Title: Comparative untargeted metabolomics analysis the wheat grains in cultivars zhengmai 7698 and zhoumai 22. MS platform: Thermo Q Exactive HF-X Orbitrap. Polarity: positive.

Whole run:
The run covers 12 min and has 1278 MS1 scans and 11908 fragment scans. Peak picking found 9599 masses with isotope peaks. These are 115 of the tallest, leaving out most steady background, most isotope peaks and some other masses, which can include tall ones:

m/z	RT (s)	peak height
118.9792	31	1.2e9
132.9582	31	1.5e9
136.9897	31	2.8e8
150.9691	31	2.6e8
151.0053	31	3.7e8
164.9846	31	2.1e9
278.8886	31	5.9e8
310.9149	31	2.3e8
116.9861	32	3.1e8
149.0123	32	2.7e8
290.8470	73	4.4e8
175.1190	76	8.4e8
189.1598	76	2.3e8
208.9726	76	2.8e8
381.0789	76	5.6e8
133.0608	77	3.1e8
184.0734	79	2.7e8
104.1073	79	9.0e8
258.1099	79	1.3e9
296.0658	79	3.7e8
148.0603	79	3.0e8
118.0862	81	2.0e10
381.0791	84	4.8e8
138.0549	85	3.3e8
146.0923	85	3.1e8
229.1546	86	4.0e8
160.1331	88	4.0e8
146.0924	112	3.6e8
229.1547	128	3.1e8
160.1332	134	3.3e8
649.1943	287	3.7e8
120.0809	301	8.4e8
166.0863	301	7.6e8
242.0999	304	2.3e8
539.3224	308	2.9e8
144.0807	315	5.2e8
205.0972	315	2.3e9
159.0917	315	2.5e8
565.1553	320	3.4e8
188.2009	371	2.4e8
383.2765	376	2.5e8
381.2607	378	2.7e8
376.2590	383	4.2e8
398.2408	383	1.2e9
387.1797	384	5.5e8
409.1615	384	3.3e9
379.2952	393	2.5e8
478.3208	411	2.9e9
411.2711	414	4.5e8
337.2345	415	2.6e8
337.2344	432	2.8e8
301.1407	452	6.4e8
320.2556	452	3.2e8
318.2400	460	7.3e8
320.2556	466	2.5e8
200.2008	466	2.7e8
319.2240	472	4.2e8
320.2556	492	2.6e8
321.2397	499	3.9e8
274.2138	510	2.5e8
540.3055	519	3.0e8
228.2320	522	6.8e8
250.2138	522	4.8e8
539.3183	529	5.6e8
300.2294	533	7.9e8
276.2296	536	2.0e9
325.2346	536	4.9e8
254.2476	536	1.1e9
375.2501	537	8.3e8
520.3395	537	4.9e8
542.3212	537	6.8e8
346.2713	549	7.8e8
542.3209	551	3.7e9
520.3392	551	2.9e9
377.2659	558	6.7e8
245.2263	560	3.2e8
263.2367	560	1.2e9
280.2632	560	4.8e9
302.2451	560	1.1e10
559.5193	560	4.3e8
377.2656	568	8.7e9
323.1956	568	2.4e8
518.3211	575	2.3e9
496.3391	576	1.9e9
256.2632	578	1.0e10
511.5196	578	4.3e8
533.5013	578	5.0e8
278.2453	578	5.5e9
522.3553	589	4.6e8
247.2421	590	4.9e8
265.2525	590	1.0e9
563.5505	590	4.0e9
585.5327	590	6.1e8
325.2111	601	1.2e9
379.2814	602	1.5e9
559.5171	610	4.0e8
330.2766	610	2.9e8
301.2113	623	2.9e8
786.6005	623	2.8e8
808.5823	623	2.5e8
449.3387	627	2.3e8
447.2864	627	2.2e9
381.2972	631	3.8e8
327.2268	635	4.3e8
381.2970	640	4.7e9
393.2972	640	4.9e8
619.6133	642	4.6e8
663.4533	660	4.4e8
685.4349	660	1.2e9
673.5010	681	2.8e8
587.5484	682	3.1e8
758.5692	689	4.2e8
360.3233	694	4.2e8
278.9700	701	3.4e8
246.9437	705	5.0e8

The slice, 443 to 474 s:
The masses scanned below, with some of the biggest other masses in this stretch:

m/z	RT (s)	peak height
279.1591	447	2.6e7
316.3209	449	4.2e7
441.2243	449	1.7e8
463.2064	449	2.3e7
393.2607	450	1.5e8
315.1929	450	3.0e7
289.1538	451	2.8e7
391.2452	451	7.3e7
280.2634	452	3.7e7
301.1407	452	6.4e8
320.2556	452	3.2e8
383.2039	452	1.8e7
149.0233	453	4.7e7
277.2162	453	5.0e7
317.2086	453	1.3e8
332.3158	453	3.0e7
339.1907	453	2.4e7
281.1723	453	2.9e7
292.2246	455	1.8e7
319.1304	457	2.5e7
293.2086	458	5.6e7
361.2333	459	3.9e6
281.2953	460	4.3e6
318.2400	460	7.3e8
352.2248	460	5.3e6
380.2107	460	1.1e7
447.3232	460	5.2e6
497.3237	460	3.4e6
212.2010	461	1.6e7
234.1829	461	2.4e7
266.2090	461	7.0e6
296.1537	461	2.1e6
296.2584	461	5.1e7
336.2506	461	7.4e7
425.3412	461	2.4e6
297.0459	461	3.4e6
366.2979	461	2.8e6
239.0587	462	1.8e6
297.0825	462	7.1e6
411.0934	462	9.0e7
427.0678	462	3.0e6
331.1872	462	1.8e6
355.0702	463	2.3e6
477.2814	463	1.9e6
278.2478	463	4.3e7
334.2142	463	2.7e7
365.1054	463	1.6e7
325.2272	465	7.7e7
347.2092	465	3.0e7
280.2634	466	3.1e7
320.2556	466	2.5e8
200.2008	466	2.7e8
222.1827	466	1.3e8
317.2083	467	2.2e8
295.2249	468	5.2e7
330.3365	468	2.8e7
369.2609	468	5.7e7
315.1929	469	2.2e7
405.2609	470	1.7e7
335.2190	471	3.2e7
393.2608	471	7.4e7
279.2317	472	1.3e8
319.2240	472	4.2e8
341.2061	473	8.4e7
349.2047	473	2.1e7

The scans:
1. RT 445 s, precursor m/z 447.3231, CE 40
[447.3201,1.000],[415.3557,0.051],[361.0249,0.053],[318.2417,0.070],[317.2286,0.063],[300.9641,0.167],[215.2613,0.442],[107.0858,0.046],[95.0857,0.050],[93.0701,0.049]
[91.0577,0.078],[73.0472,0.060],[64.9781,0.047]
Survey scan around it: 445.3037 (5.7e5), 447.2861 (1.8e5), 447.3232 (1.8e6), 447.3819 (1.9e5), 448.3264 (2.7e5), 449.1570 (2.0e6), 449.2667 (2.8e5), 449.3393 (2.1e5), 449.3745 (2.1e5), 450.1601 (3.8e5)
Fragments with one fitting formula: 107.0858 C8H11+, 95.0857 C7H11+, 93.0701 C7H9+.

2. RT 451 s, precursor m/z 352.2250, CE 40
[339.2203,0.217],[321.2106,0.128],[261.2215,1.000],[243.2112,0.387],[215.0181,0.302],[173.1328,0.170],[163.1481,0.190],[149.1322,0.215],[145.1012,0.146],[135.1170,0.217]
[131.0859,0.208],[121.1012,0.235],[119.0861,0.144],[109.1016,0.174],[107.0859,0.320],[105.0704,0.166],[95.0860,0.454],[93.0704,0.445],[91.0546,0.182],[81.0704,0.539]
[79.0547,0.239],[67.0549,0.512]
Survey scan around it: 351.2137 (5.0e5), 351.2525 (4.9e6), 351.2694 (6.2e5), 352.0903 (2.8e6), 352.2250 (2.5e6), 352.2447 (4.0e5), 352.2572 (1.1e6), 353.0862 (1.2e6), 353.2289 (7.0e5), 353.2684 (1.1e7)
Candidate ion formulas, none certain: C16H35NO5P+ 0.60. Fragments with one fitting formula: 107.0859 C8H11+, 95.0860 C7H11+, 93.0704 C7H9+, 81.0704 C6H9+, 67.0549 C5H7+. The spectrum may be mixed.

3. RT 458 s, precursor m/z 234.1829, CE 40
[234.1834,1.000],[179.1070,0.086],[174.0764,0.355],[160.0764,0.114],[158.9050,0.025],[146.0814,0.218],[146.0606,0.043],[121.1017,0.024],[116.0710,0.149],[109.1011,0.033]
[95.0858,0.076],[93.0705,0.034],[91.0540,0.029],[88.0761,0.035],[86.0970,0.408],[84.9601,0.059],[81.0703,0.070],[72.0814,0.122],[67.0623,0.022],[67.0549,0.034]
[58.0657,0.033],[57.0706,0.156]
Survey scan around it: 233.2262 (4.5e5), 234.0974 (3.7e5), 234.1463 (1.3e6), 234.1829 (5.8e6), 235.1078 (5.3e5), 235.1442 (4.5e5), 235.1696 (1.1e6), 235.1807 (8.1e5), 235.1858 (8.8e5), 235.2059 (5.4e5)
Ion formula C13H25NNaO+; adduct and structure open. Another ion of the same compound would help confirm this.

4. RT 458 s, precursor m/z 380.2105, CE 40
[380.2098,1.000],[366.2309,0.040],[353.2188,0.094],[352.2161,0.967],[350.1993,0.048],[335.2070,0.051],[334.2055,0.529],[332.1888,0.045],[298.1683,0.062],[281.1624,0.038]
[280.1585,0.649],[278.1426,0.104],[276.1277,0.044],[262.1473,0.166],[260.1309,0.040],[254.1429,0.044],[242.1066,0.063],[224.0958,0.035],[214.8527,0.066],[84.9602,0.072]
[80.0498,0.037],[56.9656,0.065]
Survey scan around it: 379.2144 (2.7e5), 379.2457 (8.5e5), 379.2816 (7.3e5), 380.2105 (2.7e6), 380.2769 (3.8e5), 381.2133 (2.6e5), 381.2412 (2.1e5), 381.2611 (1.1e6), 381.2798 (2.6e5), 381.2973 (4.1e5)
Candidate ion formulas, none certain: C17H34NO6S+ 0.41. Losses from the precursor: CO to 352.2161, CH2O2 to 334.2055.

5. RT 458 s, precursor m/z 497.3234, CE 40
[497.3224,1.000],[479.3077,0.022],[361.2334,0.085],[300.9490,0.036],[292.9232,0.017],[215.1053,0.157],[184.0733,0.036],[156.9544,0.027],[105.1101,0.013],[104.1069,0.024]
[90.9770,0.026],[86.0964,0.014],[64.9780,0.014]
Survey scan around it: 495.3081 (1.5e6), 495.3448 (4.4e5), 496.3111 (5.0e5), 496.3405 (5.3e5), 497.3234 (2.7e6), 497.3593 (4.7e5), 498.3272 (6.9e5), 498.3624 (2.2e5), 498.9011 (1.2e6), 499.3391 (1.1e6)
Fragments with one fitting formula: 104.1069 C5H14NO+, 86.0964 C5H12N+. Often a marker: 104.1069 (choline); isomers are possible.

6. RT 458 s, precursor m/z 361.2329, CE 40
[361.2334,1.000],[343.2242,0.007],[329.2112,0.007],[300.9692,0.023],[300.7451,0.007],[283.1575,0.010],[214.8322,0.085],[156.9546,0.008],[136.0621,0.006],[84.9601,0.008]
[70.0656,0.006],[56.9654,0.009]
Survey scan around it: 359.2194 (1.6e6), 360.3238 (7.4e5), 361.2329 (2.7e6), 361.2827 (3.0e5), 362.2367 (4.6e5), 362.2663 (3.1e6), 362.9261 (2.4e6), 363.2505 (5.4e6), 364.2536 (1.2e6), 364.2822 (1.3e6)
Fragments with one fitting formula: 136.0621 C5H6N5+, 70.0656 C4H8N+.

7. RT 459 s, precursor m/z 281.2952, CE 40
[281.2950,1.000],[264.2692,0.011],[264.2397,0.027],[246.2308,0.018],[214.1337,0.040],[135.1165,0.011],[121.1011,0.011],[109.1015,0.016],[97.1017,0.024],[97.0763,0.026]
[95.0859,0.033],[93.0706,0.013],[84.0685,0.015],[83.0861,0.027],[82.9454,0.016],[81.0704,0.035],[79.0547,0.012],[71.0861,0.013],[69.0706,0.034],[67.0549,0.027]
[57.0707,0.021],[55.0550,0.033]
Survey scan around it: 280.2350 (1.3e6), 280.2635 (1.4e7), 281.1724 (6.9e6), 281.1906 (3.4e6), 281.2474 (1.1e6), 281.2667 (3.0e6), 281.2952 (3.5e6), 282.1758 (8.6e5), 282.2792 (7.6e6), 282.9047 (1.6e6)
Ion formula probably C18H37N2+. Another ion of the same compound would help confirm this. The spectrum may be mixed.

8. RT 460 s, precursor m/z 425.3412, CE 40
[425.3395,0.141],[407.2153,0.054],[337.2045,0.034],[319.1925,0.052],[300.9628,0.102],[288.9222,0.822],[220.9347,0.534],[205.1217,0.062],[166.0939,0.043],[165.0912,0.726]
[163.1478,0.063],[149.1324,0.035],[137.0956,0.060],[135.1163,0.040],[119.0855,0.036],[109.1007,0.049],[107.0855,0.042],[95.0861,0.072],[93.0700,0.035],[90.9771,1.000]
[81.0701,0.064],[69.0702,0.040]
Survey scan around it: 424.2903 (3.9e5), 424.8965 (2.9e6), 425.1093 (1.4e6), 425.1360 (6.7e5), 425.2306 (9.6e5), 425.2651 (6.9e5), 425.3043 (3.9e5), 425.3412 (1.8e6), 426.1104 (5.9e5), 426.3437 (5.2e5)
Ion formula probably C29H45O2+. Some main peaks are unassigned, so the spectrum may be mixed. The spectrum may be mixed.

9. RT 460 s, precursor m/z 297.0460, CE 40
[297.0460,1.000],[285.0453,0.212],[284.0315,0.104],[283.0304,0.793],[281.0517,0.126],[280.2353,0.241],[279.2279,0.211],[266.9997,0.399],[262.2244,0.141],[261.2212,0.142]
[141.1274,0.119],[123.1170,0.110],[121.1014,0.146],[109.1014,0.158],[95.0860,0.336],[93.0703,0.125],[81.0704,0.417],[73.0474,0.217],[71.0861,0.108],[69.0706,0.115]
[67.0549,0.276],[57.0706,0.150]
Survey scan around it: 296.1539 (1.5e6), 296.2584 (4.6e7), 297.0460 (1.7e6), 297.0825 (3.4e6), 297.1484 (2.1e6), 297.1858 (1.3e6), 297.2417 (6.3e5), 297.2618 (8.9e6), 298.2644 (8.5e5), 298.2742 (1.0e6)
Candidate ion formulas, none certain: C10H17O6S2+ 0.57; C9H13O11+ 0.13. The first would be C10H16O6S2 as [M+H]+. Assuming C10H17O6S2+: fragments: 283.0304 C9H15O6S2+, 266.9997 C8H11O6S2+, 95.0860 C7H11+, 81.0704 C6H9+. The spectrum may be mixed.

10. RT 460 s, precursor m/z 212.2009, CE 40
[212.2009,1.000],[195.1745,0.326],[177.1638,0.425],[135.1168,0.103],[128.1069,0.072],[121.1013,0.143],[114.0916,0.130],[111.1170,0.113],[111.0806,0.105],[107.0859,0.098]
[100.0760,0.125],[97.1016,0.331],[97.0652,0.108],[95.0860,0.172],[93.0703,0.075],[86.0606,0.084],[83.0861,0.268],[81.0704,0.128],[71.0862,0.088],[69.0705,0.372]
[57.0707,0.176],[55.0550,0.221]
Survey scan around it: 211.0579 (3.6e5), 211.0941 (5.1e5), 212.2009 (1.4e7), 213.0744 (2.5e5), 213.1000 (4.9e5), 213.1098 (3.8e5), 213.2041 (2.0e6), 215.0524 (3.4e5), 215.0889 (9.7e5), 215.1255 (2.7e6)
Ion formula C13H26NO+; adduct and structure open.

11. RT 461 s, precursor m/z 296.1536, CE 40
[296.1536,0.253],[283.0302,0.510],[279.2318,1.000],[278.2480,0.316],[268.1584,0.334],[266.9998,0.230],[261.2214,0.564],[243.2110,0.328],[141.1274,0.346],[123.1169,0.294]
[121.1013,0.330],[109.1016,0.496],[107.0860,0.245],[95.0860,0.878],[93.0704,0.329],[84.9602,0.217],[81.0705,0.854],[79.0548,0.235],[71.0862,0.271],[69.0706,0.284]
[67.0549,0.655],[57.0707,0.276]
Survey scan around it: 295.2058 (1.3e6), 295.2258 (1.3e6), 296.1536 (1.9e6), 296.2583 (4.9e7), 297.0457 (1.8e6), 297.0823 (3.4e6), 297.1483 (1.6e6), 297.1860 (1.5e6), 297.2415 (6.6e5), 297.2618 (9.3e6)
Losses from the precursor: CO to 268.1584. Fragments with one fitting formula: 141.1274 C9H17O+, 109.1016 C8H13+, 95.0860 C7H11+, 81.0705 C6H9+, 67.0549 C5H7+. The spectrum may be mixed.

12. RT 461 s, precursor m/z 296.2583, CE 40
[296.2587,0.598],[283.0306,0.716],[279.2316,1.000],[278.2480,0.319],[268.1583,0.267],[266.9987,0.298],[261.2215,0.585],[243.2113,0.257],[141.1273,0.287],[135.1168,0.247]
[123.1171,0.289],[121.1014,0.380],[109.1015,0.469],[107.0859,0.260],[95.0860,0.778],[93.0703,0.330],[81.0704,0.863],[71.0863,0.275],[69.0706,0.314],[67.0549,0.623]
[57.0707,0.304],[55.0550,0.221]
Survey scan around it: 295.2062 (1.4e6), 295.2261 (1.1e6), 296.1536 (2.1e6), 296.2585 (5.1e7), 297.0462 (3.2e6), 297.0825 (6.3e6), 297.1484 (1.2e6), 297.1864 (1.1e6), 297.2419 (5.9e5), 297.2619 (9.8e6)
Assigned product ions: 95.0860 C7H11+, 81.0704 C6H9+, 67.0549 C5H7+. Ion formula C18H34NO2+; adduct and structure open.

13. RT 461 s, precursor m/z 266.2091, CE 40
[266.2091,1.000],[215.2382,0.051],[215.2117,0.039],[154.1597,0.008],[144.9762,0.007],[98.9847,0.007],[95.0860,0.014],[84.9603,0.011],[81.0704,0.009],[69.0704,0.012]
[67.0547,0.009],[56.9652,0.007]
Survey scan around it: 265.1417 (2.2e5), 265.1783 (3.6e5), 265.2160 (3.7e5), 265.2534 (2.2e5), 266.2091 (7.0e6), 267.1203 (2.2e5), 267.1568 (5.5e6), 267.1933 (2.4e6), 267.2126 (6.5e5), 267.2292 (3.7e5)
Fragments with one fitting formula: 154.1597 C10H20N+, 69.0704 C5H9+.

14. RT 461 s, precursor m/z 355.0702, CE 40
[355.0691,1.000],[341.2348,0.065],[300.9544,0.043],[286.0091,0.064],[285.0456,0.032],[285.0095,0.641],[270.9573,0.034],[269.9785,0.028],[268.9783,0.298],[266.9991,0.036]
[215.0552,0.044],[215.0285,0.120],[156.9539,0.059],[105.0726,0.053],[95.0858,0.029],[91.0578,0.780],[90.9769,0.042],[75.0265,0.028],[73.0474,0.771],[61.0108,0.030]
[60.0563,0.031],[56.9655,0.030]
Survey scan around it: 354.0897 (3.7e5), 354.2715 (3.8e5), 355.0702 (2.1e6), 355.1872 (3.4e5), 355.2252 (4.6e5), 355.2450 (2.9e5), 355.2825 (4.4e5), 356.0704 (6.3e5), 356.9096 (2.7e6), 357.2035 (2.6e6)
Reads as siloxane background ion.

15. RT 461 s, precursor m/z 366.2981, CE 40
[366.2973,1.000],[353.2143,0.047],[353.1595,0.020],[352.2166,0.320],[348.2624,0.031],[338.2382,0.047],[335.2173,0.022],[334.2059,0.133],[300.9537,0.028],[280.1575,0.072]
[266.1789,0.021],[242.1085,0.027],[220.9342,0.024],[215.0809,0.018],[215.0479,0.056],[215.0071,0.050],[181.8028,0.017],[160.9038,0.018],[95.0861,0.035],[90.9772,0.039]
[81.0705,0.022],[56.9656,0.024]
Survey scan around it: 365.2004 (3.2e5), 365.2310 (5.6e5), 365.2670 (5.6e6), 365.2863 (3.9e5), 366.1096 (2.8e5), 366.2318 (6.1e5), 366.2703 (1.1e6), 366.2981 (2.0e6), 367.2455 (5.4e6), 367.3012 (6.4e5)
Fragments with one fitting formula: 95.0861 C7H11+, 81.0705 C6H9+.

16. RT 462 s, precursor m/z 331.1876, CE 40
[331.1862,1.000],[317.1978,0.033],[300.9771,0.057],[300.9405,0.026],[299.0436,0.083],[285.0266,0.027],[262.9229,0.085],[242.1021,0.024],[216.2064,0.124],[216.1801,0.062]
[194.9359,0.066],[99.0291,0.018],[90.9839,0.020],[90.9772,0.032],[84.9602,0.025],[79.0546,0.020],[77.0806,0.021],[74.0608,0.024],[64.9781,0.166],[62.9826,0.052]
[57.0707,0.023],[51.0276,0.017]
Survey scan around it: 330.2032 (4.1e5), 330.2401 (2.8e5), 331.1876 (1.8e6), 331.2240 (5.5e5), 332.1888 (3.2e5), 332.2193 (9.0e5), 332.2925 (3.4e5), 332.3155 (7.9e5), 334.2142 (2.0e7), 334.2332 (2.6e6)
Fragments with one fitting formula: 79.0546 C6H7+, 74.0608 C3H8NO+.

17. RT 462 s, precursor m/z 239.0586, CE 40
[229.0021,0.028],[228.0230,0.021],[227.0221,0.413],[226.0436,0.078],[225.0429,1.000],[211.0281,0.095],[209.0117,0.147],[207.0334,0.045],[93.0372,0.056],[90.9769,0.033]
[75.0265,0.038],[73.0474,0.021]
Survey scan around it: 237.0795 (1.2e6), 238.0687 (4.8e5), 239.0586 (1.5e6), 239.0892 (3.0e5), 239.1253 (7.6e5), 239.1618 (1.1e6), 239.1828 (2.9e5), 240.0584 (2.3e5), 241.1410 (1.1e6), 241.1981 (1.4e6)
Reads as siloxane background ion. The spectrum may be mixed.

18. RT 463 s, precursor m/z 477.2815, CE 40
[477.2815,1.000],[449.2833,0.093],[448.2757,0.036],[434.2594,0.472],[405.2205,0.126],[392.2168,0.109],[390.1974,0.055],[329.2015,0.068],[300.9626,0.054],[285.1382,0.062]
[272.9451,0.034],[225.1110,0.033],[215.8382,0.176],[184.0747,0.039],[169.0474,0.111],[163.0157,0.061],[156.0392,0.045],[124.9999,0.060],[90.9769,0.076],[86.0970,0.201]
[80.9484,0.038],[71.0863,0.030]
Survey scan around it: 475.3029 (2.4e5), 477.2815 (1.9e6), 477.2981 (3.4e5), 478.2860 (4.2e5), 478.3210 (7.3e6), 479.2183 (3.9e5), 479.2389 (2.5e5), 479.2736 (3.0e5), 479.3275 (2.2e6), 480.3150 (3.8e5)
Fragments with one fitting formula: 86.0970 C5H12N+, 71.0863 C5H11+.

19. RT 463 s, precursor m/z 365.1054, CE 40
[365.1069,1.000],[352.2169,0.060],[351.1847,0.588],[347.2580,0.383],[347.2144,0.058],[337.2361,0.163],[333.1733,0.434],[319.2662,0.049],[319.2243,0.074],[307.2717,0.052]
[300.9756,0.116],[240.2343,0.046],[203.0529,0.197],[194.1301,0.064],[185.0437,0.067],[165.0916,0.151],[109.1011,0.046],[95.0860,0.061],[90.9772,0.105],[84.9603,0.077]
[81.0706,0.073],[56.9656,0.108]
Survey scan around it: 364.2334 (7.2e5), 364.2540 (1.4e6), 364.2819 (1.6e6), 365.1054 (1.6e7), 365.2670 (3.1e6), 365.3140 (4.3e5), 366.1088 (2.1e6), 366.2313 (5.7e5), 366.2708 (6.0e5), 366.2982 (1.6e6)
Losses from the precursor: C6H10O5 to 203.0529, C6H12O6 to 185.0437. Fragments with one fitting formula: 165.0916 C10H13O2+, 109.1011 C8H13+, 95.0860 C7H11+, 81.0706 C6H9+.

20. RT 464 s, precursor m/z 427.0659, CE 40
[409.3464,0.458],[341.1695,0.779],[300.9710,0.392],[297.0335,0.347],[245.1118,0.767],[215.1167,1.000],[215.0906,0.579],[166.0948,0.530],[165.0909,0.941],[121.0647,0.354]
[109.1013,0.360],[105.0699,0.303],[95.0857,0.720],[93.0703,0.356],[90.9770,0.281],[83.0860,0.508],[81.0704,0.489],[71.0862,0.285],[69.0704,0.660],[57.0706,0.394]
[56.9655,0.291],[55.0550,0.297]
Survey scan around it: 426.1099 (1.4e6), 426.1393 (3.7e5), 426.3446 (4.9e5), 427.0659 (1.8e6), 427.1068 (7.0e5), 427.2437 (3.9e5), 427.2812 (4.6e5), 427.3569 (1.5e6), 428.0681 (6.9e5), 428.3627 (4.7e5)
Fragments with one fitting formula: 95.0857 C7H11+, 83.0860 C6H11+, 81.0704 C6H9+, 69.0704 C5H9+, 57.0706 C4H9+. The spectrum may be mixed.

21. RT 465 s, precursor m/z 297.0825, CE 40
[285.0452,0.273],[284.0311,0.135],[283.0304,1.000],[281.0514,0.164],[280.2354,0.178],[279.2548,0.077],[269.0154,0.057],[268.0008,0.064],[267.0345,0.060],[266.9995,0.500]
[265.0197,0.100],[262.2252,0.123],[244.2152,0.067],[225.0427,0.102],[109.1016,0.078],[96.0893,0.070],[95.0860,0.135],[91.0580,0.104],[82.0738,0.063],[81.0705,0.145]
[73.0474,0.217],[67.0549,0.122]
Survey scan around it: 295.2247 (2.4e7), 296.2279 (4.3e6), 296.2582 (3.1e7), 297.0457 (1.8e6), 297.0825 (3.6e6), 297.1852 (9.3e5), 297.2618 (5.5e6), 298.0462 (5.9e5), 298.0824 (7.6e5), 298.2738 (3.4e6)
Fragments with one fitting formula: 95.0860 C7H11+, 81.0705 C6H9+, 67.0549 C5H7+. The spectrum may be mixed.

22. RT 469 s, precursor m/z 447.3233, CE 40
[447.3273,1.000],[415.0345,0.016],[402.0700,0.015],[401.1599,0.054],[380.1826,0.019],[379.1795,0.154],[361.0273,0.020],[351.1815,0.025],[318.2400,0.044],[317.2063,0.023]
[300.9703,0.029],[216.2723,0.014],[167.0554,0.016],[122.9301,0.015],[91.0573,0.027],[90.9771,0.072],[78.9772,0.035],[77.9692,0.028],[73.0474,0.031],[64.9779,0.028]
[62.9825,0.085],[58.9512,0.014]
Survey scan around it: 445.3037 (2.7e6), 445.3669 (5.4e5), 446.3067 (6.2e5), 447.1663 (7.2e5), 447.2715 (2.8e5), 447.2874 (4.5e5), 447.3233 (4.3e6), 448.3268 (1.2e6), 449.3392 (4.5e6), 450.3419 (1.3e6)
Ion formula probably C29H44NaO2+. Another ion of the same compound would help confirm this.

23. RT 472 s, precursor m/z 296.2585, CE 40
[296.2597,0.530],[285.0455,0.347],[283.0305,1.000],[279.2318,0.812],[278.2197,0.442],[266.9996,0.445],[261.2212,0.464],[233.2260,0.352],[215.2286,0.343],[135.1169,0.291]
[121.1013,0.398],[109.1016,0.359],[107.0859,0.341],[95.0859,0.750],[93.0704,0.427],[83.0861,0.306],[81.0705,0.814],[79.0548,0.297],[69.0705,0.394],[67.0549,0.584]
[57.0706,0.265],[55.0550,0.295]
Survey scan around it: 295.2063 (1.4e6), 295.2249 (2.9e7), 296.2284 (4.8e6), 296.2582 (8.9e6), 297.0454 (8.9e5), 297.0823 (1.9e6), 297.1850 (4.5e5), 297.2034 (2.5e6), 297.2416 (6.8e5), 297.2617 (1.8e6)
Ion formula C18H34NO2+; adduct and structure open.

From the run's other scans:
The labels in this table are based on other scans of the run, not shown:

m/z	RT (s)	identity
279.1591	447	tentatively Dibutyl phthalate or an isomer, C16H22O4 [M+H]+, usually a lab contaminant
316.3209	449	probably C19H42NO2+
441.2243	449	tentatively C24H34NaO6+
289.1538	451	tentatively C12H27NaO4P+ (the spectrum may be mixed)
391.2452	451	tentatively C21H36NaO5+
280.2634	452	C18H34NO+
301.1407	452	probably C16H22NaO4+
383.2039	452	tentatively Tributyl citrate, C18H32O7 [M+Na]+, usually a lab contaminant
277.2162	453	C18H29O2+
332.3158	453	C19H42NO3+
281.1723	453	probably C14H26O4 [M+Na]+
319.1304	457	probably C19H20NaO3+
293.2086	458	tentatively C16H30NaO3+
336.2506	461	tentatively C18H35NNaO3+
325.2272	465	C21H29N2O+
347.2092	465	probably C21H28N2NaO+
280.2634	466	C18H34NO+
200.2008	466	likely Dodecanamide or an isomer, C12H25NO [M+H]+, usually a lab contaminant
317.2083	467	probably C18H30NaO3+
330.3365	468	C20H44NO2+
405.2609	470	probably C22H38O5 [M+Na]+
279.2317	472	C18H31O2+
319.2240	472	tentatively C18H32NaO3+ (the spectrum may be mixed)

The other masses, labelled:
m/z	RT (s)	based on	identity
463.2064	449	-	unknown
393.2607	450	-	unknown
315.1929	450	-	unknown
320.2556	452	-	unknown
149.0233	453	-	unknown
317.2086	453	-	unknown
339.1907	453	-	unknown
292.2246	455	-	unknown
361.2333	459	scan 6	unknown
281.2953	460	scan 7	tentatively C18H37N2+ (the spectrum may be mixed)
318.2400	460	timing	probably [M+Na]+ of the molecule that gives 296.2584 (C18H33NO2)
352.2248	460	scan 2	unknown
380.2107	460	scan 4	unknown
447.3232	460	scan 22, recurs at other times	tentatively C29H44NaO2+ (perhaps background, or a peak's tail)
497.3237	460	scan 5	unknown
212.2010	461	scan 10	C13H26NO+
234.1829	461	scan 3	probably C13H25NNaO+
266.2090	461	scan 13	unknown
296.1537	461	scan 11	unknown
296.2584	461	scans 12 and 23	C18H34NO2+, which with 318.2400, 334.2142 and 278.2478 fits [M+H]+ of C18H33NO2
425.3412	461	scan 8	tentatively C29H45O2+ (the spectrum may be mixed)
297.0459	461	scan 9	unknown
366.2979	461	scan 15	unknown
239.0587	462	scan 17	probably a siloxane background ion
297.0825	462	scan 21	unknown
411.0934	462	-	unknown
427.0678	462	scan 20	unknown
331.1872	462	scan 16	unknown
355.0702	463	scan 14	probably a siloxane background ion
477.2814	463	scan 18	unknown
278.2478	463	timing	probably [M+H-H2O]+ of the molecule that gives 296.2584 (C18H33NO2)
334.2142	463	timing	probably [M+K]+ of the molecule that gives 296.2584 (C18H33NO2)
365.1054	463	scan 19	unknown
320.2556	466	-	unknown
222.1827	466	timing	probably [M+Na]+ of the molecule that gives 200.2008 (likely Dodecanamide or an isomer), usually a lab contaminant
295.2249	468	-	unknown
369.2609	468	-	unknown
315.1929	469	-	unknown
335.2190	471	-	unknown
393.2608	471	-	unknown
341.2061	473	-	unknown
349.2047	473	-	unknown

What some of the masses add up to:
- At 461 s, 4 masses probably come from one molecule, C18H33NO2: 296.2584 [M+H]+, 318.2400 [M+Na]+, 334.2142 [M+K]+ and 278.2478 [M+H-H2O]+.
- At 466 s, 2 masses probably come from one molecule, likely Dodecanamide or an isomer (C12H25NO), usually a lab contaminant: 200.2008 [M+H]+ and 222.1827 [M+Na]+.